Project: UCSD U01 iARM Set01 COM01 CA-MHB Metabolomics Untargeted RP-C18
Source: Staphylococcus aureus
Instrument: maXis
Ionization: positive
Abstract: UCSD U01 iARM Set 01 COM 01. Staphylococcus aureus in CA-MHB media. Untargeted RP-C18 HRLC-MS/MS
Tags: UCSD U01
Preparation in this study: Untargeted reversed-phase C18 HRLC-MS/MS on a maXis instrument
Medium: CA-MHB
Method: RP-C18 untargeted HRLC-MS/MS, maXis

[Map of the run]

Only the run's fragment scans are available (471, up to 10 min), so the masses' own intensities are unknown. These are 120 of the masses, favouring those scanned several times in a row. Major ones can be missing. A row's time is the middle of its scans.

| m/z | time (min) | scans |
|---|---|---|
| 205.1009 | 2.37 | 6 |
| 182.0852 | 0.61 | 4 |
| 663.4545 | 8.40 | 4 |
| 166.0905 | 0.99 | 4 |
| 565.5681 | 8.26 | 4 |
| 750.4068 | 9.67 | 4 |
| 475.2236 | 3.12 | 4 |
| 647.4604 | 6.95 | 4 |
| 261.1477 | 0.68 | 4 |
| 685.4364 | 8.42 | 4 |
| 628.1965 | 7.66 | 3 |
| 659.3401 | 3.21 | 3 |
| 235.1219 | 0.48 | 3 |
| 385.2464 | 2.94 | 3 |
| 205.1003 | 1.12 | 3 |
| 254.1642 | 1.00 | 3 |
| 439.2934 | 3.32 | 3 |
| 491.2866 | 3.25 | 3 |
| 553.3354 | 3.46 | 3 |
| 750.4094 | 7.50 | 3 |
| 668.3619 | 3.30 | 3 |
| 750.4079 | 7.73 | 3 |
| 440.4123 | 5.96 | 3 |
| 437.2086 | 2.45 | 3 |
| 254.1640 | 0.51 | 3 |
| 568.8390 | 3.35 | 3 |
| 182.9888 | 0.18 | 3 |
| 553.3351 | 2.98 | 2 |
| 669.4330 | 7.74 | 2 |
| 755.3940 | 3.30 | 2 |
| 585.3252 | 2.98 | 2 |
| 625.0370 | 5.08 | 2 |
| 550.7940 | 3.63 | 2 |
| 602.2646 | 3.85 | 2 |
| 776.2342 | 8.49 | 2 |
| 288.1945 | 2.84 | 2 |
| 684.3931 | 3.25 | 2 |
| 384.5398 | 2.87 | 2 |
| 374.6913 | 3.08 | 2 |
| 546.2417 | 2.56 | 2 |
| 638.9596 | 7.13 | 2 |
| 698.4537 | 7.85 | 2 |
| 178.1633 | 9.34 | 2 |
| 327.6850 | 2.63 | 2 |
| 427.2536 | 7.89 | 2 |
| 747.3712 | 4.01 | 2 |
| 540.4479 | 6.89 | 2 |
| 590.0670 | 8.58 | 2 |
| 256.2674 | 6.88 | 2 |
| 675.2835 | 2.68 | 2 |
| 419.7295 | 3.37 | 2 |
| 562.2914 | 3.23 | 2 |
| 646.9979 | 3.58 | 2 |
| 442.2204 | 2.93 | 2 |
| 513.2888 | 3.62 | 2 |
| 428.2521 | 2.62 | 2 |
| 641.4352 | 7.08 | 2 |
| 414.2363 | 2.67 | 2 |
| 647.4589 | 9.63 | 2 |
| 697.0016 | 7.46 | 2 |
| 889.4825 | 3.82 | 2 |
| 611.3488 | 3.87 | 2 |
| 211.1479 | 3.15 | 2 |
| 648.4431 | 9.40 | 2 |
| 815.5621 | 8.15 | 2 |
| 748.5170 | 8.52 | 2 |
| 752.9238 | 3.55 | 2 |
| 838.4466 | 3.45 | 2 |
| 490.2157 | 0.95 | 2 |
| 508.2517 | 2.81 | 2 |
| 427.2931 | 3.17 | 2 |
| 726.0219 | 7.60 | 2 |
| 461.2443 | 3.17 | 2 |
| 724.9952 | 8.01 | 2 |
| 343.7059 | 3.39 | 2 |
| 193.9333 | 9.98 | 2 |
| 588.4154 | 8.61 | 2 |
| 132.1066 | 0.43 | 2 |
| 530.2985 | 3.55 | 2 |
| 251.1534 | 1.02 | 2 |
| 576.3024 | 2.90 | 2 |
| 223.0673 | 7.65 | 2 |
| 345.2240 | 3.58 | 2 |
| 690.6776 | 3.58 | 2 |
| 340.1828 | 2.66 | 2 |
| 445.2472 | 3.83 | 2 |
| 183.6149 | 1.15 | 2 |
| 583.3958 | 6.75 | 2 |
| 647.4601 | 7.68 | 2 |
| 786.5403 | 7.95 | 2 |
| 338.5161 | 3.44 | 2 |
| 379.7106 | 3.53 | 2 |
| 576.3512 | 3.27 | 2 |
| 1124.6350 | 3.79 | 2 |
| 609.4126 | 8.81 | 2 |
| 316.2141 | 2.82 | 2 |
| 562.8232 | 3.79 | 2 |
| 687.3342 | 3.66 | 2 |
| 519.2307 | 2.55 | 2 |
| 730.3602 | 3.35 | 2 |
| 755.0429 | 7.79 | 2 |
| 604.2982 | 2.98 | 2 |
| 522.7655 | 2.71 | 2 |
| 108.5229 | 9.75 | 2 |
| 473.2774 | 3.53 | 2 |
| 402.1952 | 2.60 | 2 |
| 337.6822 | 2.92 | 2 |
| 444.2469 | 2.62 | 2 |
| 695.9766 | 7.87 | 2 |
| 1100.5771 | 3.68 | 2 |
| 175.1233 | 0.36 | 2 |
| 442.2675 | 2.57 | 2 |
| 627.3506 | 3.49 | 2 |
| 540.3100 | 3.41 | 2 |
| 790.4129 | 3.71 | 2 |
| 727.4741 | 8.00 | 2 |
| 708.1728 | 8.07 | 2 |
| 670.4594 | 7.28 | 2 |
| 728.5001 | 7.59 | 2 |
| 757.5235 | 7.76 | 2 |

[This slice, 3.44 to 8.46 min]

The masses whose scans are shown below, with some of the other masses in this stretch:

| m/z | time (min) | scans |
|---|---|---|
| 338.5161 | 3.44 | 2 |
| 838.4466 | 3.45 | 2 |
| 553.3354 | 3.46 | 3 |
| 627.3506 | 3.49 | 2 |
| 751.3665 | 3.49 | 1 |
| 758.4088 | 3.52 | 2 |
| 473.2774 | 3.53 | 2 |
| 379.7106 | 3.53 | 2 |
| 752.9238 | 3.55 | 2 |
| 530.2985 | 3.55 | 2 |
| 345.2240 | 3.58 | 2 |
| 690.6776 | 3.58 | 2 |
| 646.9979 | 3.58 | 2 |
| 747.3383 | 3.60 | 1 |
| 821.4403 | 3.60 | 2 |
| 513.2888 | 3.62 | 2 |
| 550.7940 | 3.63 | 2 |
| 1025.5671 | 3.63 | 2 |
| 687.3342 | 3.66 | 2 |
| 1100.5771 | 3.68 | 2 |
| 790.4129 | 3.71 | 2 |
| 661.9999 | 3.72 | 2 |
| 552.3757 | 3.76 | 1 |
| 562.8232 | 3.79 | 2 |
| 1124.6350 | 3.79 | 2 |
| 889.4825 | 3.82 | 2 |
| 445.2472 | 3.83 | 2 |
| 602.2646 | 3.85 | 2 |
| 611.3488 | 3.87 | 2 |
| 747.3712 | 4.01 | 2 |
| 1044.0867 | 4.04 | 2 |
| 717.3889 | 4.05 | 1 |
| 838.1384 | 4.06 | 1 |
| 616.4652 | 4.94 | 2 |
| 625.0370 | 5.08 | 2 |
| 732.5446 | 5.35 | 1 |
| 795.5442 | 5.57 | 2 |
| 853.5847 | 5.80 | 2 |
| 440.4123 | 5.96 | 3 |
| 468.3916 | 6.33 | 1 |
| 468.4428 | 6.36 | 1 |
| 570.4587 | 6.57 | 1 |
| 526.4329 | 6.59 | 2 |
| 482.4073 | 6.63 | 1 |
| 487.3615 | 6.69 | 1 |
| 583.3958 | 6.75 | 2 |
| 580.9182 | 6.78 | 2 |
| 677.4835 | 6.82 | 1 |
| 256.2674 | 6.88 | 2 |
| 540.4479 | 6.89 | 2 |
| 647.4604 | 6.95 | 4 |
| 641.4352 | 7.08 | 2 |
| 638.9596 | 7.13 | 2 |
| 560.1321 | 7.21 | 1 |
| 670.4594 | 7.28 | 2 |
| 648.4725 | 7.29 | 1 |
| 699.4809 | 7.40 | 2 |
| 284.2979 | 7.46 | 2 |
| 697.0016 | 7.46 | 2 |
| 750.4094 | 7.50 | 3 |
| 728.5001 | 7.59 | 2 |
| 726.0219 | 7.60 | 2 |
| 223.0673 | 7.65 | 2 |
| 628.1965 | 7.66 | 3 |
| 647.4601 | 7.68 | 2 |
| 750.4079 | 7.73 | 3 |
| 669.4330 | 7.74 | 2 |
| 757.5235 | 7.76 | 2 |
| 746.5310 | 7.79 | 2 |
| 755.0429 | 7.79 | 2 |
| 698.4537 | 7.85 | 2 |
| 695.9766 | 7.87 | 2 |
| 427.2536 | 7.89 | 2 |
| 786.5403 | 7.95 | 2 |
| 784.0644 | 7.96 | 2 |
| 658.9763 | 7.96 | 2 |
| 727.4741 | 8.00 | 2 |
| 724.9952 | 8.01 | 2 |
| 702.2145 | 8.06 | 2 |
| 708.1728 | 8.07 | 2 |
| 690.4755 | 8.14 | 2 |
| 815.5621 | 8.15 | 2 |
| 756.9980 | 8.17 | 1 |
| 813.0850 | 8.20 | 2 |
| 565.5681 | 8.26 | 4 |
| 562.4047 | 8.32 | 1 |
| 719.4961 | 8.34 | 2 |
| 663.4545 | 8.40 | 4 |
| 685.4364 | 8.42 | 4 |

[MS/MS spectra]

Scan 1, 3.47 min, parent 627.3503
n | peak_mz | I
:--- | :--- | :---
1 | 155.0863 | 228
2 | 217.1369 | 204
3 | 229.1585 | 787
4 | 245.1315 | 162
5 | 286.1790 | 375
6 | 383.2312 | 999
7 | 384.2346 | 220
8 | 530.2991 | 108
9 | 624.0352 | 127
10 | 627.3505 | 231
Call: Likely Isoleucine, L-prolyl-phenylalanyl-prolylglycyl-prolyl-, CCC(C)C(NC(=O)C1CCCN1C(=O)CNC(=O)C1CCCN1C(=O)C(Cc1ccccc1)NC(=O)C1CCCN1)C(=O)O or a close isomer (C32H46N6O7, [M+H]+). Estimated probability 0.71.
Assigned peaks: 627.3505 C32H47N6O7+ precursor; 530.2991 C27H40N5O6+; 245.1315 C19H17+; 229.1585 C16H21O+; 155.0863 C12H11+

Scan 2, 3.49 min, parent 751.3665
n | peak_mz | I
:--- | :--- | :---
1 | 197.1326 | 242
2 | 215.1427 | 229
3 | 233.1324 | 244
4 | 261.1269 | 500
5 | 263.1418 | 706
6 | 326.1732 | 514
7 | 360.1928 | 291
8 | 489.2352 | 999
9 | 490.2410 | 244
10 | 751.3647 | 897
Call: Likely CC(C)C(NC(=O)C1CCCN1C(=O)C(N)Cc1ccc(O)cc1)C(=O)NC(CCC(=O)O)C(=O)N1CCCC1C(=O)NC(Cc1ccccc1)C(=O)O or a close isomer (C38H50N6O10, [M+H]+). Estimated probability 0.76.
Assigned peaks: 751.3647 C38H51N6O10+ precursor; 360.1928 C19H26N3O4+; 261.1269 C19H17O+; 233.1324 C18H17+; 215.1427 C15H19O+; 197.1326 C15H17+

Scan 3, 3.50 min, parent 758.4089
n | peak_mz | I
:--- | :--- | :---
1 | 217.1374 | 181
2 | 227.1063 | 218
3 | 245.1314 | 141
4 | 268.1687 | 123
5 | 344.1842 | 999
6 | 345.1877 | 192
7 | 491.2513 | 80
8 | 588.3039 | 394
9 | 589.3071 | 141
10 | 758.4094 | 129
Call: C37H56N7O10+; most likely C37H55N7O10 as [M+H]+. No structure assigned. Estimated probability 0.88. Likely class: Carboxylic acids and derivatives.
Candidates for C37H55N7O10 [M+H]+, with the chance of each: 0.22 CC(NC(=O)C(N)C(C)C)C(=O)N1CCCC1C(=O)NC(Cc1ccccc1)C(=O)N1CCCC1C(=O)NC(CCC(=O)O)C(=O)NC(C(=O)O)C(C)C (in silico); 0.78 other
Assigned peaks: 758.4094 C37H56N7O10+ precursor; 268.1687 C18H22NO+; 245.1314 C19H17+; 227.1063 C15H15O2+

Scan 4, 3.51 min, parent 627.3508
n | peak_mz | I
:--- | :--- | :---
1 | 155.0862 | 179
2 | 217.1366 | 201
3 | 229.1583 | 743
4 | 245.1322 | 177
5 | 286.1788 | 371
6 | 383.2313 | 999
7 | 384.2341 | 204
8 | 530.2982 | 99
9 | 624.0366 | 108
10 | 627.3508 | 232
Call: Likely Isoleucine, L-prolyl-phenylalanyl-prolylglycyl-prolyl-, CCC(C)C(NC(=O)C1CCCN1C(=O)CNC(=O)C1CCCN1C(=O)C(Cc1ccccc1)NC(=O)C1CCCN1)C(=O)O or a close isomer (C32H46N6O7, [M+H]+). Estimated probability 0.70.
Assigned peaks: 627.3508 C32H47N6O7+ precursor; 530.2982 C27H40N5O6+; 245.1322 C19H17+; 229.1583 C16H21O+; 155.0862 C12H11+

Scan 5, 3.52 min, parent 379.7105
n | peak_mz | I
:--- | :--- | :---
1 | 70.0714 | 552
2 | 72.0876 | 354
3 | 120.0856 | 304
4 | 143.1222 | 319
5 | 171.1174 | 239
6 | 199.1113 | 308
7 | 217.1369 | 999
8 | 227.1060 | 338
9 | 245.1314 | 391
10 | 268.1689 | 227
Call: Formula: undetermined. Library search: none.

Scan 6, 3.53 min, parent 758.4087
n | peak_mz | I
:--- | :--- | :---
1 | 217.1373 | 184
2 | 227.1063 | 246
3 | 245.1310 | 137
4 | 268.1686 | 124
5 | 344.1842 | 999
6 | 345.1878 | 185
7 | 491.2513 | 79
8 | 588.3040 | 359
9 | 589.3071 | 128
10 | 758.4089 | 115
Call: C37H56N7O10+; most likely C37H55N7O10 as [M+H]+. No structure assigned. Estimated probability 0.88. Likely class: Carboxylic acids and derivatives.
Candidates for C37H55N7O10 [M+H]+, with the chance of each: 0.22 CC(NC(=O)C(N)C(C)C)C(=O)N1CCCC1C(=O)NC(Cc1ccccc1)C(=O)N1CCCC1C(=O)NC(CCC(=O)O)C(=O)NC(C(=O)O)C(C)C (in silico); 0.78 other
Assigned peaks: 758.4089 C37H56N7O10+ precursor; 268.1686 C18H22NO+; 245.1310 C19H17+; 227.1063 C15H15O2+

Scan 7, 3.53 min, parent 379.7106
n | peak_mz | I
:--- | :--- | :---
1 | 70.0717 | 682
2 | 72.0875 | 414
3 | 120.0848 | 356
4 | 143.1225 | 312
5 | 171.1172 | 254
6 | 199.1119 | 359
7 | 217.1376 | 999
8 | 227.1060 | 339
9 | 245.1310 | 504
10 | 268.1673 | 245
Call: Formula: undetermined. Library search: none.

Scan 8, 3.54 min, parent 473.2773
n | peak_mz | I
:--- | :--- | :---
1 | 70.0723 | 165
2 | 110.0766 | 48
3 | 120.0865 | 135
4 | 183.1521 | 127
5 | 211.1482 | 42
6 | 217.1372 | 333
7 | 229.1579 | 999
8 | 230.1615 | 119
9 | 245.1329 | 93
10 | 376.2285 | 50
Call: C25H37N4O5+; most likely C25H36N4O5 as [M+H]+. No structure assigned. This scan alone may not settle the call. Estimated probability 0.93.
Candidates for C25H36N4O5 [M+H]+, with the chance of each: 0.17 CCC(C)C(NC(=O)C1CCCN1C(=O)C(Cc1ccccc1)NC(=O)C1CCCN1)C(=O)O (in silico); 0.03 CC(C)CC(NC(=O)C1CCCN1C(=O)C(Cc1ccccc1)NC(=O)C1CCCN1)C(=O)O (in silico); 0.80 other
Assigned peaks: 245.1329 C19H17+; 229.1579 C16H21O+; 211.1482 C16H19+

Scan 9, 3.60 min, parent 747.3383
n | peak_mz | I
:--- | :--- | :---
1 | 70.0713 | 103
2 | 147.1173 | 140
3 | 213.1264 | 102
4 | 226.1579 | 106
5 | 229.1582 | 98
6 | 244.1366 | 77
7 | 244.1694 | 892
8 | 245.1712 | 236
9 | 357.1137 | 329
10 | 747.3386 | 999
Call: Ion formula probably C30H51N8O12S+. The call may need more than this one scan. Estimated probability 0.53.
Assigned peaks: 747.3386 C30H51N8O12S+ precursor; 244.1694 C16H22NO+; 229.1582 C16H21O+; 226.1579 C16H20N+; 147.1173 C11H15+

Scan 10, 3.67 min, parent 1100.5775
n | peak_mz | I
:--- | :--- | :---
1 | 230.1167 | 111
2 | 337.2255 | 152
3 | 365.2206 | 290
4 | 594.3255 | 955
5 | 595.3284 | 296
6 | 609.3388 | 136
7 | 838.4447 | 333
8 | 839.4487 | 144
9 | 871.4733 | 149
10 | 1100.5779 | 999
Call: The ion is C55H78N11O13+. Estimated probability 0.98.

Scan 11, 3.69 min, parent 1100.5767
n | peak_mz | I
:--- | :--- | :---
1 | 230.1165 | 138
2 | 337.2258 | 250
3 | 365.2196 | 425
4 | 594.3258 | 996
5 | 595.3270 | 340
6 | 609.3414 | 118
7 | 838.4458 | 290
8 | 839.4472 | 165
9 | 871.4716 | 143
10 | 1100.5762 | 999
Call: The ion is C55H78N11O13+. Estimated probability 0.98.

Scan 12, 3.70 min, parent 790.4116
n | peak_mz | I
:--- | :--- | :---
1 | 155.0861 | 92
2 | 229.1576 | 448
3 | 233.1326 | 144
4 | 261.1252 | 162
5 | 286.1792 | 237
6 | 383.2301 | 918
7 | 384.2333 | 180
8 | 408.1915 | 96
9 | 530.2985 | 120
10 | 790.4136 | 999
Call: Likely CCC(C)C(NC(=O)C1CCCN1C(=O)CNC(=O)C1CCCN1C(=O)C(Cc1ccccc1)NC(=O)C1CCCN1C(=O)C(N)Cc1ccc(O)cc1)C(=O)O or a close isomer (C41H55N7O9, [M+H]+). Estimated probability 0.71.
Assigned peaks: 790.4136 C41H56N7O9+ precursor; 261.1252 C14H17N2O3+; 233.1326 C18H17+; 155.0861 C12H11+

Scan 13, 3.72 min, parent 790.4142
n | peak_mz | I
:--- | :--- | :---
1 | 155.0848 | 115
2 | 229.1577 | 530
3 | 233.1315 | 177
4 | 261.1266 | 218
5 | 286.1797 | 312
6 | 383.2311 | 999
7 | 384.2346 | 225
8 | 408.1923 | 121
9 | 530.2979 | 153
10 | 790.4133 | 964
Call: Likely CCC(C)C(NC(=O)C1CCCN1C(=O)CNC(=O)C1CCCN1C(=O)C(Cc1ccccc1)NC(=O)C1CCCN1C(=O)C(N)Cc1ccc(O)cc1)C(=O)O or a close isomer (C41H55N7O9, [M+H]+). Estimated probability 0.71.
Assigned peaks: 790.4133 C41H56N7O9+ precursor; 261.1266 C19H17O+; 233.1315 C18H17+; 155.0848 C12H11+

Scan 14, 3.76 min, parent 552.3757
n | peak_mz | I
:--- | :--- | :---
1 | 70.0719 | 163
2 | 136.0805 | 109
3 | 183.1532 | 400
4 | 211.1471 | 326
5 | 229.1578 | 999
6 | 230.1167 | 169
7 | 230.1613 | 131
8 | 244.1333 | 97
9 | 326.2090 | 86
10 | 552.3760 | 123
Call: C28H50N5O6+; most likely C28H49N5O6 as [M+H]+. No structure assigned. Estimated probability 0.86.
Candidates for C28H49N5O6 [M+H]+, with the chance of each: 0.11 CC(C)CC(N)C(=O)N1CCCC1C(=O)NC(CC(C)C)C(=O)N1CCCC1C(=O)NC(CC(C)C)C(=O)O; 0.04 CCC(C)C(N)C(=O)N1CCCC1C(=O)NC(C(=O)N1CCCC1C(=O)NC(C(=O)O)C(C)CC)C(C)CC (in silico); 0.85 other
Assigned peaks: 552.3760 C28H50N5O6+ precursor; 326.2090 C16H28N3O4+; 244.1333 C15H18NO2+; 230.1167 C14H16NO2+; 229.1578 C16H21O+; 211.1471 C16H19+

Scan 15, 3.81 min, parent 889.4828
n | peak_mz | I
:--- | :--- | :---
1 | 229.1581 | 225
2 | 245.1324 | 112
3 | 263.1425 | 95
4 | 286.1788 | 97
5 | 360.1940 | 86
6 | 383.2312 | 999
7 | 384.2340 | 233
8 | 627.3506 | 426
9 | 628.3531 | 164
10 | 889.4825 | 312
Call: [M+H]+ of C46H64N8O10; a weak lead is CCC(C)C(NC(=O)C1CCCN1C(=O)CNC(=O)C1CCCN1C(=O)C(Cc1ccccc1)NC(=O)C1CCCN1C(=O)C(Cc1ccc(O)cc1)NC(=O)C(N)C(C)C)C(=O)O or something close to it. Estimated probability 0.51.
Candidates for C46H64N8O10 [M+H]+, with the chance of each: 0.38 CCC(C)C(NC(=O)C1CCCN1C(=O)CNC(=O)C1CCCN1C(=O)C(Cc1ccccc1)NC(=O)C1CCCN1C(=O)C(Cc1ccc(O)cc1)NC(=O)C(N)C(C)C)C(=O)O; 0.62 other
Assigned peaks: 889.4825 C46H65N8O10+ precursor; 263.1425 C19H19O+; 229.1581 C16H21O+

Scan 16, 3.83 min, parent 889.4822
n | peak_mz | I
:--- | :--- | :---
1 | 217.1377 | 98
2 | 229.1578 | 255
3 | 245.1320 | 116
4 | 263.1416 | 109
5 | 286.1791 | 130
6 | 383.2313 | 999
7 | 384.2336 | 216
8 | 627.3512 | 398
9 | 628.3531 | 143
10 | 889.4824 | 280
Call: [M+H]+ of C46H64N8O10; a weak lead is CCC(C)C(NC(=O)C1CCCN1C(=O)CNC(=O)C1CCCN1C(=O)C(Cc1ccccc1)NC(=O)C1CCCN1C(=O)C(Cc1ccc(O)cc1)NC(=O)C(N)C(C)C)C(=O)O or something close to it. Estimated probability 0.51. Likely class: Carboxylic acids and derivatives.
Candidates for C46H64N8O10 [M+H]+, with the chance of each: 0.38 CCC(C)C(NC(=O)C1CCCN1C(=O)CNC(=O)C1CCCN1C(=O)C(Cc1ccccc1)NC(=O)C1CCCN1C(=O)C(Cc1ccc(O)cc1)NC(=O)C(N)C(C)C)C(=O)O; 0.62 other
Assigned peaks: 889.4824 C46H65N8O10+ precursor; 229.1578 C16H21O+

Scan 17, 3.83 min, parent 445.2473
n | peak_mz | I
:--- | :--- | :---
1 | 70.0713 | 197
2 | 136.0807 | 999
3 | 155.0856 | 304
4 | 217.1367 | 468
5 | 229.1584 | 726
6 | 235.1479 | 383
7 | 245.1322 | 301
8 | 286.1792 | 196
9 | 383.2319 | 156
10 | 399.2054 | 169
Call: Precursor loses C2H6O to 399.2054. Formula: undetermined. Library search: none.

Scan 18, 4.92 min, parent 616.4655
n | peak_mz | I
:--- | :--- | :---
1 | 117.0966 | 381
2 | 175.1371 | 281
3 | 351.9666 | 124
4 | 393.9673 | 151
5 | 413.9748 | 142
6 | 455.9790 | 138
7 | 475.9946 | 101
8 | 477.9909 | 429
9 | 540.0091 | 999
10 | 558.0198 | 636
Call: The ion is C30H66NO11+. This scan alone may not settle the call. Some main peaks are unassigned, so the spectrum may be mixed.

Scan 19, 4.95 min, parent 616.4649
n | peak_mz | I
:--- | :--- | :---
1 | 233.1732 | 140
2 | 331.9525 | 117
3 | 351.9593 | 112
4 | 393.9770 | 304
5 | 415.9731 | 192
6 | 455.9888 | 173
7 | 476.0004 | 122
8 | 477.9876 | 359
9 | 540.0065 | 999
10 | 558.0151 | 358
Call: Ion formula probably C30H66NO11+. This scan alone may not settle the call. Some main peaks are unassigned, so the spectrum may be mixed.

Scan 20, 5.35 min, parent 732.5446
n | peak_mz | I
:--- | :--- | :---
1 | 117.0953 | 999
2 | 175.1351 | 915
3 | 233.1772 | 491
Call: Ion formula probably C36H78NO13+. This scan alone may not settle the call. Estimated probability 0.89.

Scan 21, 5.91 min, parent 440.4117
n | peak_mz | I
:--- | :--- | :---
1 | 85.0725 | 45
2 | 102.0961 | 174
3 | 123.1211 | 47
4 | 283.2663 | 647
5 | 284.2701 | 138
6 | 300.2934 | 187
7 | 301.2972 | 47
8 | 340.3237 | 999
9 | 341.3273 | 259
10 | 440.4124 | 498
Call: The ion is C27H54NO3+. This scan alone may not settle the call.

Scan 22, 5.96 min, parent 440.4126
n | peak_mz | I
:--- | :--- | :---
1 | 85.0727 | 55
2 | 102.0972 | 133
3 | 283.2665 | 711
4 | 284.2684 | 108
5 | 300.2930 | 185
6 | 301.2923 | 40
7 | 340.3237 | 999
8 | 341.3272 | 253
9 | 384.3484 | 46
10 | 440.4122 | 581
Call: The ion is C27H54NO3+. This scan alone may not settle the call.

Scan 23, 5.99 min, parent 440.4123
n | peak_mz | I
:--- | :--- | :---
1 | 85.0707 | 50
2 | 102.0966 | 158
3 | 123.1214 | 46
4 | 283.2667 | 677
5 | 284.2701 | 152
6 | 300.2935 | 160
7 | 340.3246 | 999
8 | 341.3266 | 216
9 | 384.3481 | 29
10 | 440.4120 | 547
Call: The ion is C27H54NO3+. This scan alone may not settle the call. Some main peaks are unassigned, so the spectrum may be mixed.

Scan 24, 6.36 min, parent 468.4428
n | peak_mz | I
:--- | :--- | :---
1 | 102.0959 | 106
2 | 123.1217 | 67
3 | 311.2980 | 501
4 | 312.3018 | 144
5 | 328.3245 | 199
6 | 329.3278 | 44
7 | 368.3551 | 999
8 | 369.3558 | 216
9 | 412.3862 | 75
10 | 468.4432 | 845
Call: The ion is C29H58NO3+. This scan alone may not settle the call.

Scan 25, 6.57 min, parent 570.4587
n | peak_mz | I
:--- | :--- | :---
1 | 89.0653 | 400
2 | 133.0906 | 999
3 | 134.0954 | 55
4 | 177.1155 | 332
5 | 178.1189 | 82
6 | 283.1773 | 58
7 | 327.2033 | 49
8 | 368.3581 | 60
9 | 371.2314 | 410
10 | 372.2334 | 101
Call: The ion is C29H64NO9+. This scan alone may not settle the call. Some main peaks are unassigned, so the spectrum may be mixed.

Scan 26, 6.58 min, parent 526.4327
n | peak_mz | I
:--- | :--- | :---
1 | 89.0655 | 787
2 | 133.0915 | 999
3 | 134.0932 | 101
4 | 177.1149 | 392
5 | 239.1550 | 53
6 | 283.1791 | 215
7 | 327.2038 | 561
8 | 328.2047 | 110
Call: The ion is C27H60NO8+. This scan alone may not settle the call. Some main peaks are unassigned, so the spectrum may be mixed.

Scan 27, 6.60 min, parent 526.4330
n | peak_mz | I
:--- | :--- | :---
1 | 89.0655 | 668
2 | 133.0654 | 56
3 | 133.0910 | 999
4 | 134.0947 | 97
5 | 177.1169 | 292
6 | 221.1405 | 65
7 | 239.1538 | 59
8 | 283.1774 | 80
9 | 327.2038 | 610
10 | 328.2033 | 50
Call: Ion formula probably C27H60NO8+. The call may need more than this one scan. Some main peaks are unassigned, so the spectrum may be mixed.

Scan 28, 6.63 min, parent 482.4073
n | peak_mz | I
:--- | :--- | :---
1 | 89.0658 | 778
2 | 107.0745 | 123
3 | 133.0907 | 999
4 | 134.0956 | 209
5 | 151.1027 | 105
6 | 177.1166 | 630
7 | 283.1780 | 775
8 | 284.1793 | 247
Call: The ion is C25H56NO7+. This scan alone may not settle the call. Some main peaks are unassigned, so the spectrum may be mixed.

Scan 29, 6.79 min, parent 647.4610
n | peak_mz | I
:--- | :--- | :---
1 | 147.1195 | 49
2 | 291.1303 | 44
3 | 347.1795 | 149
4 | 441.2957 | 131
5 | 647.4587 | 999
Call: Ion formula probably C42H64O3P+. Estimated probability 0.78. Likely class: Benzene and substituted derivatives.
Candidates for C42H63O3P [M+H]+, with the chance of each: 0.10 Irgafos 168, CC(C)(C)c1ccc(OP(Oc2ccc(C(C)(C)C)cc2C(C)(C)C)Oc2ccc(C(C)(C)C)cc2C(C)(C)C)c(C(C)(C)C)c1; 0.07 tris(4-octylphenyl) phosphite, CCCCCCCCc1ccc(OP(Oc2ccc(CCCCCCCC)cc2)Oc2ccc(CCCCCCCC)cc2)cc1; 0.05 CC(C)(C)c1cc(P(c2cc(C(C)(C)C)c(O)c(C(C)(C)C)c2)c2cc(C(C)(C)C)c(O)c(C(C)(C)C)c2)cc(C(C)(C)C)c1O; 0.03 tris(3,5-ditert-butylphenyl) phosphite, CC(C)(C)c1cc(OP(Oc2cc(C(C)(C)C)cc(C(C)(C)C)c2)Oc2cc(C(C)(C)C)cc(C(C)(C)C)c2)cc(C(C)(C)C)c1; 0.75 other

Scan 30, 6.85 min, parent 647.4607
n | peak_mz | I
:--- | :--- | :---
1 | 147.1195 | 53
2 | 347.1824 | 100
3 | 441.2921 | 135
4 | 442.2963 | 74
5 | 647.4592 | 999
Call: [M+H]+ of C42H63O3P; a weak lead is Irgafos 168, CC(C)(C)c1ccc(OP(Oc2ccc(C(C)(C)C)cc2C(C)(C)C)Oc2ccc(C(C)(C)C)cc2C(C)(C)C)c(C(C)(C)C)c1 or something close to it. Estimated probability 0.63.
Candidates for C42H63O3P [M+H]+, with the chance of each: 0.38 Irgafos 168, CC(C)(C)c1ccc(OP(Oc2ccc(C(C)(C)C)cc2C(C)(C)C)Oc2ccc(C(C)(C)C)cc2C(C)(C)C)c(C(C)(C)C)c1; 0.03 tris(2,6-ditert-butylphenyl) phosphite, CC(C)(C)c1cccc(C(C)(C)C)c1OP(Oc1c(C(C)(C)C)cccc1C(C)(C)C)Oc1c(C(C)(C)C)cccc1C(C)(C)C; 0.03 tris(2,5-ditert-butylphenyl) phosphite, CC(C)(C)c1ccc(C(C)(C)C)c(OP(Oc2cc(C(C)(C)C)ccc2C(C)(C)C)Oc2cc(C(C)(C)C)ccc2C(C)(C)C)c1; 0.56 other
Assigned peaks: 647.4592 C42H64O3P+ precursor; 347.1824 C27H23+

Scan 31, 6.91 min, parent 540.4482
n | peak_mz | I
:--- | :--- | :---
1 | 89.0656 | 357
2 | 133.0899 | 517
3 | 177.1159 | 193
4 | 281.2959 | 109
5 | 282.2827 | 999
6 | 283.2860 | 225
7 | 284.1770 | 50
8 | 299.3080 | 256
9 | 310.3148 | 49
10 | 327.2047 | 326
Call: Ion formula probably C28H62NO8+. Some main peaks are unassigned, so the spectrum may be mixed.

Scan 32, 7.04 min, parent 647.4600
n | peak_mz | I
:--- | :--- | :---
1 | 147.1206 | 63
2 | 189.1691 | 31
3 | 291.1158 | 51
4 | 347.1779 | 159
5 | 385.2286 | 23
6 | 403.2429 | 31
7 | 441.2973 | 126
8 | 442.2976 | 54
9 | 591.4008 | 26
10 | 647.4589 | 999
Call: Tentatively Irgafos 168, CC(C)(C)c1ccc(OP(Oc2ccc(C(C)(C)C)cc2C(C)(C)C)Oc2ccc(C(C)(C)C)cc2C(C)(C)C)c(C(C)(C)C)c1 (C42H63O3P, [M+H]+). Estimated probability 0.60.
Candidates for C42H63O3P [M+H]+, with the chance of each: 0.60 Irgafos 168, CC(C)(C)c1ccc(OP(Oc2ccc(C(C)(C)C)cc2C(C)(C)C)Oc2ccc(C(C)(C)C)cc2C(C)(C)C)c(C(C)(C)C)c1; 0.04 tris(3,5-ditert-butylphenyl) phosphite, CC(C)(C)c1cc(OP(Oc2cc(C(C)(C)C)cc(C(C)(C)C)c2)Oc2cc(C(C)(C)C)cc(C(C)(C)C)c2)cc(C(C)(C)C)c1; 0.36 other
Assigned peaks: 647.4589 C42H64O3P+ precursor; 591.4008 C38H56O3P+; 403.2429 C24H36O3P+

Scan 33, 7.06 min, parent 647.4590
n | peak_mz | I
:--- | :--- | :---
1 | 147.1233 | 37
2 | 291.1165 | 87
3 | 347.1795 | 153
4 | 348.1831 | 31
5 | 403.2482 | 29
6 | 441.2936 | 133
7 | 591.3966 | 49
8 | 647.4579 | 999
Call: Tentatively Irgafos 168, CC(C)(C)c1ccc(OP(Oc2ccc(C(C)(C)C)cc2C(C)(C)C)Oc2ccc(C(C)(C)C)cc2C(C)(C)C)c(C(C)(C)C)c1 (C42H63O3P, [M+H]+). This scan alone may not settle the call. Estimated probability 0.53.
Candidates for C42H63O3P [M+H]+, with the chance of each: 0.53 Irgafos 168, CC(C)(C)c1ccc(OP(Oc2ccc(C(C)(C)C)cc2C(C)(C)C)Oc2ccc(C(C)(C)C)cc2C(C)(C)C)c(C(C)(C)C)c1; 0.04 tris(2,6-ditert-butylphenyl) phosphite, CC(C)(C)c1cccc(C(C)(C)C)c1OP(Oc1c(C(C)(C)C)cccc1C(C)(C)C)Oc1c(C(C)(C)C)cccc1C(C)(C)C; 0.04 tris(2,5-dibutylphenyl) phosphite, CCCCc1ccc(CCCC)c(OP(Oc2cc(CCCC)ccc2CCCC)Oc2cc(CCCC)ccc2CCCC)c1; 0.39 other
Assigned peaks: 647.4579 C42H64O3P+ precursor; 591.3966 C38H56O3P+

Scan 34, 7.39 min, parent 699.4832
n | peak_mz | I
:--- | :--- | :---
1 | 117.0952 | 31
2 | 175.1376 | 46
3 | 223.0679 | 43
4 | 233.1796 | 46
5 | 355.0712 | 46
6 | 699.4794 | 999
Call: Reads as siloxane background ion. This scan alone may not settle the call. Estimated probability 0.88.

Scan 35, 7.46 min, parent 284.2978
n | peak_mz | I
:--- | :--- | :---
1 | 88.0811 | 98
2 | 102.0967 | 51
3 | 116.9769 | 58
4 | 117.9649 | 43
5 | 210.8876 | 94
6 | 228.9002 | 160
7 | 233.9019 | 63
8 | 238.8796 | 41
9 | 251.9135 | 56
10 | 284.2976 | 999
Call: Reads as inorganic or metal-containing ion. This scan alone may not settle the call. Estimated probability 0.78.

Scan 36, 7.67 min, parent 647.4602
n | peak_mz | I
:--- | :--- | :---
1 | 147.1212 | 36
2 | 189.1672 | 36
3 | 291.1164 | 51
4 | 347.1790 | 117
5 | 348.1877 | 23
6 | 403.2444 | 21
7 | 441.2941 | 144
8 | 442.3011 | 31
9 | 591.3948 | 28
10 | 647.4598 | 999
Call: Tentatively Irgafos 168, CC(C)(C)c1ccc(OP(Oc2ccc(C(C)(C)C)cc2C(C)(C)C)Oc2ccc(C(C)(C)C)cc2C(C)(C)C)c(C(C)(C)C)c1 (C42H63O3P, [M+H]+). Estimated probability 0.60.
Candidates for C42H63O3P [M+H]+, with the chance of each: 0.60 Irgafos 168, CC(C)(C)c1ccc(OP(Oc2ccc(C(C)(C)C)cc2C(C)(C)C)Oc2ccc(C(C)(C)C)cc2C(C)(C)C)c(C(C)(C)C)c1; 0.04 tris(3,5-ditert-butylphenyl) phosphite, CC(C)(C)c1cc(OP(Oc2cc(C(C)(C)C)cc(C(C)(C)C)c2)Oc2cc(C(C)(C)C)cc(C(C)(C)C)c2)cc(C(C)(C)C)c1; 0.36 other
Assigned peaks: 647.4598 C42H64O3P+ precursor; 591.3948 C38H56O3P+

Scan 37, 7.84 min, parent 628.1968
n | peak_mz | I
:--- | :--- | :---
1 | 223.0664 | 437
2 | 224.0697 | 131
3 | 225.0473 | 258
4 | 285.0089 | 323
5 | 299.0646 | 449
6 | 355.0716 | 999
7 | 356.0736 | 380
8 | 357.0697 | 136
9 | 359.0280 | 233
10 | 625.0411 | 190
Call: Reads as siloxane background ion. Estimated probability 0.95.

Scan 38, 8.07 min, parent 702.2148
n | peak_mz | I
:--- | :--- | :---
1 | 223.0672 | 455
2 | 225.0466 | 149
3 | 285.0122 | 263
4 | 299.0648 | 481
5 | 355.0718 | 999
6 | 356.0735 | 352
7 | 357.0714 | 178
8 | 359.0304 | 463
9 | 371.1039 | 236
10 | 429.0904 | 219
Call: Reads as siloxane background ion. Estimated probability 0.95.

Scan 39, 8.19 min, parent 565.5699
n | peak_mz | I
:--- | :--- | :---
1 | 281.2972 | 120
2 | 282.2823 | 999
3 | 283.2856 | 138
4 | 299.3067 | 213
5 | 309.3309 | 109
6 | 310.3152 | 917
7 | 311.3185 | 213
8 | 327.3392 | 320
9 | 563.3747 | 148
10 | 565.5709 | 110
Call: The ion is C36H73N2O2+. This scan alone may not settle the call. Some main peaks are unassigned, so the spectrum may be mixed.

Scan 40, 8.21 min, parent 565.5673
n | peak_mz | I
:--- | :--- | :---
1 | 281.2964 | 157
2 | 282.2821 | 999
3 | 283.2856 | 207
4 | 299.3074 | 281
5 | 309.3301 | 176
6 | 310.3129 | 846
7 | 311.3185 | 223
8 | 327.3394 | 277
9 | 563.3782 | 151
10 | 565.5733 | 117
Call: The ion is C36H73N2O2+.

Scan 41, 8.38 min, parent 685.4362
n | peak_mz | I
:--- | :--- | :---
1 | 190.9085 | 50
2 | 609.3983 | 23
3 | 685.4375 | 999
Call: Ion formula probably C42H63NaO4P+. This ion alone may not settle the call.

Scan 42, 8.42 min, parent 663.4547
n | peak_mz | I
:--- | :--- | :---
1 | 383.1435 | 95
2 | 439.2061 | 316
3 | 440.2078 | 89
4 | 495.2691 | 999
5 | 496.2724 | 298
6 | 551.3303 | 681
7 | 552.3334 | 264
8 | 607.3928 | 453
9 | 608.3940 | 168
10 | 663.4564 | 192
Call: C42H63O4P, seen as [M+H]+. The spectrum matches Tris(2,4-di-tert-butylphenyl)phosphate, CC(C)(C)c1ccc(OP(=O)(Oc2ccc(C(C)(C)C)cc2C(C)(C)C)Oc2ccc(C(C)(C)C)cc2C(C)(C)C)c(C(C)(C)C)c1 (MSI level 2).
Assigned peaks: 607.3928 C38H56O4P+; 551.3303 C34H48O4P+; 495.2691 C30H40O4P+; 439.2061 C26H32O4P+; 383.1435 C22H24O4P+

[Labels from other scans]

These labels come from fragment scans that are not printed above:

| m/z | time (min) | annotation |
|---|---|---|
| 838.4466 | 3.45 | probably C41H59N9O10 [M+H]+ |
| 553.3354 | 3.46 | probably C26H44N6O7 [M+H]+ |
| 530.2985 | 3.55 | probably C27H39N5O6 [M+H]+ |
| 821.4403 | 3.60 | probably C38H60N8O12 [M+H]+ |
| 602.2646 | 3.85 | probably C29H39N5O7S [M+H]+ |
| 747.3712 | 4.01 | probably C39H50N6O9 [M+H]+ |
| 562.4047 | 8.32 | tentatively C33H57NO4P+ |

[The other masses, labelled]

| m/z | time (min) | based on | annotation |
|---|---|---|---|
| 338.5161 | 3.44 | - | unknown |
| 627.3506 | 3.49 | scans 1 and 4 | likely Isoleucine, L-prolyl-phenylalanyl-prolylglycyl-prolyl- or an isomer, C32H46N6O7 [M+H]+ |
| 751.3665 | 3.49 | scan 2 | likely CC(C)C(NC(=O)C1CCCN1C(=O)C(N)Cc1ccc(O)cc1)C(=O)NC(CCC(=O)O)C(=O)N1CCCC1C(=O)NC(Cc1ccccc1)C(=O)O or an isomer, C38H50N6O10 [M+H]+ |
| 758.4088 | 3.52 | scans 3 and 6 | probably C37H55N7O10 [M+H]+ |
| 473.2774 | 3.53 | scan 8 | probably C25H36N4O5 [M+H]+ |
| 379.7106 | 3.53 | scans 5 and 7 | unknown |
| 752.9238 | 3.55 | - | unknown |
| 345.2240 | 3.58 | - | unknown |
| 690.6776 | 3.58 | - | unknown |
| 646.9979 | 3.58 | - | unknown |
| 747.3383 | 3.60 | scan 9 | tentatively C30H51N8O12S+ |
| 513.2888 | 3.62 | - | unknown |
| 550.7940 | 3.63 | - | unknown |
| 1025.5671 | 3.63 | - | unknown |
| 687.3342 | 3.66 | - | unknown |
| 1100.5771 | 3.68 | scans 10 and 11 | C55H78N11O13+ |
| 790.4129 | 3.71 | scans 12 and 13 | likely CCC(C)C(NC(=O)C1CCCN1C(=O)CNC(=O)C1CCCN1C(=O)C(Cc1ccccc1)NC(=O)C1CCCN1C(=O)C(N)Cc1ccc(O)cc1)C(=O)O or an isomer, C41H55N7O9 [M+H]+ |
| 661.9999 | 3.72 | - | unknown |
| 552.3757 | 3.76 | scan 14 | probably C28H49N5O6 [M+H]+ |
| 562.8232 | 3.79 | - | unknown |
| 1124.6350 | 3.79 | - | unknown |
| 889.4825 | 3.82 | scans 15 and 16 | tentatively CCC(C)C(NC(=O)C1CCCN1C(=O)CNC(=O)C1CCCN1C(=O)C(Cc1ccccc1)NC(=O)C1CCCN1C(=O)C(Cc1ccc(O)cc1)NC(=O)C(N)C(C)C)C(=O)O or an isomer, C46H64N8O10 [M+H]+ |
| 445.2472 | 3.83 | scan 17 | unknown |
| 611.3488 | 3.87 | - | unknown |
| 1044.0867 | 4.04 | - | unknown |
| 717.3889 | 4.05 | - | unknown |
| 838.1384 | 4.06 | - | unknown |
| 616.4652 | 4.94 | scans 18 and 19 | probably C30H66NO11+ (the spectrum may be mixed) |
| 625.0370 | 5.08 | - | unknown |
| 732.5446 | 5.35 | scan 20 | tentatively C36H78NO13+ |
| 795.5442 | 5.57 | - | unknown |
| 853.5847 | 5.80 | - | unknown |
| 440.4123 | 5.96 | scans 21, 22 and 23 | probably C27H54NO3+ |
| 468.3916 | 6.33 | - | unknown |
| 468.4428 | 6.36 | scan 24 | probably C29H58NO3+ |
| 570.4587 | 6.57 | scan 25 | probably C29H64NO9+ (the spectrum may be mixed) |
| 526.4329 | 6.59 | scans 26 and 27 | probably C27H60NO8+ (the spectrum may be mixed) |
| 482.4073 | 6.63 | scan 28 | probably C25H56NO7+ (the spectrum may be mixed) |
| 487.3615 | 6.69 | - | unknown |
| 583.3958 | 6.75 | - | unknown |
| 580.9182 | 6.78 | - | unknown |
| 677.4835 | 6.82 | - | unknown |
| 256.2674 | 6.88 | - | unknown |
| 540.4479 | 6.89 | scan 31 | tentatively C28H62NO8+ (the spectrum may be mixed) |
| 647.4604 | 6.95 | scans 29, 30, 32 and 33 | tentatively Irgafos 168 or an isomer, C42H63O3P [M+H]+, usually a lab contaminant |
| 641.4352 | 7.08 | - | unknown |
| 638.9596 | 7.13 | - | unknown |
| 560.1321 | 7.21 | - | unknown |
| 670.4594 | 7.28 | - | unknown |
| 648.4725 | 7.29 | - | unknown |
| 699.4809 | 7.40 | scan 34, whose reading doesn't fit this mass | unknown |
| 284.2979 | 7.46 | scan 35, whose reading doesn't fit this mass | unknown |
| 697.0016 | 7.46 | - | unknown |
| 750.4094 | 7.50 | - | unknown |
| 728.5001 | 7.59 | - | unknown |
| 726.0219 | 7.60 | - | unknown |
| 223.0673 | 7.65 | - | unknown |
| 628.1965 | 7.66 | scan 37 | probably a siloxane background ion |
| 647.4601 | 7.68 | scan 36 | tentatively Irgafos 168, C42H63O3P [M+H]+, usually a lab contaminant |
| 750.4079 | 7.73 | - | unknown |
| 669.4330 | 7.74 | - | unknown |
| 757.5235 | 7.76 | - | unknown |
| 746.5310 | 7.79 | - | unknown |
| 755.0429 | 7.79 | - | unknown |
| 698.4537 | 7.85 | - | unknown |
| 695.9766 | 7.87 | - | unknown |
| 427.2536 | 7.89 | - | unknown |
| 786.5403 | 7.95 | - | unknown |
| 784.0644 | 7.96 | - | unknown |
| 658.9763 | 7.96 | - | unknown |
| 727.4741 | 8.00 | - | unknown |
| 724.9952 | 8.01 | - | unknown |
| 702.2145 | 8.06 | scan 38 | probably a siloxane background ion |
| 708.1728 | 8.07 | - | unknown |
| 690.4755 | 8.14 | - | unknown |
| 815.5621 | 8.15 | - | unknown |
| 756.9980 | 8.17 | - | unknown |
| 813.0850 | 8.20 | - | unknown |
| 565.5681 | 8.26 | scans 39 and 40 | probably C36H73N2O2+ (the spectrum may be mixed) |
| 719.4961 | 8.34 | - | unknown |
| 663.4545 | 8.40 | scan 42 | putatively Tris(2,4-di-tert-butylphenyl)phosphate, C42H63O4P [M+H]+, usually a lab contaminant |
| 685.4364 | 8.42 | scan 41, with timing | probably [M+Na]+ of the molecule that gives 663.4545 (putatively Tris(2,4-di-tert-butylphenyl)phosphate), usually a lab contaminant |

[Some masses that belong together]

- At 8.40 min, 2 masses probably come from one molecule, putatively Tris(2,4-di-tert-butylphenyl)phosphate (C42H63O4P), usually a lab contaminant: 663.4545 [M+H]+ and 685.4364 [M+Na]+.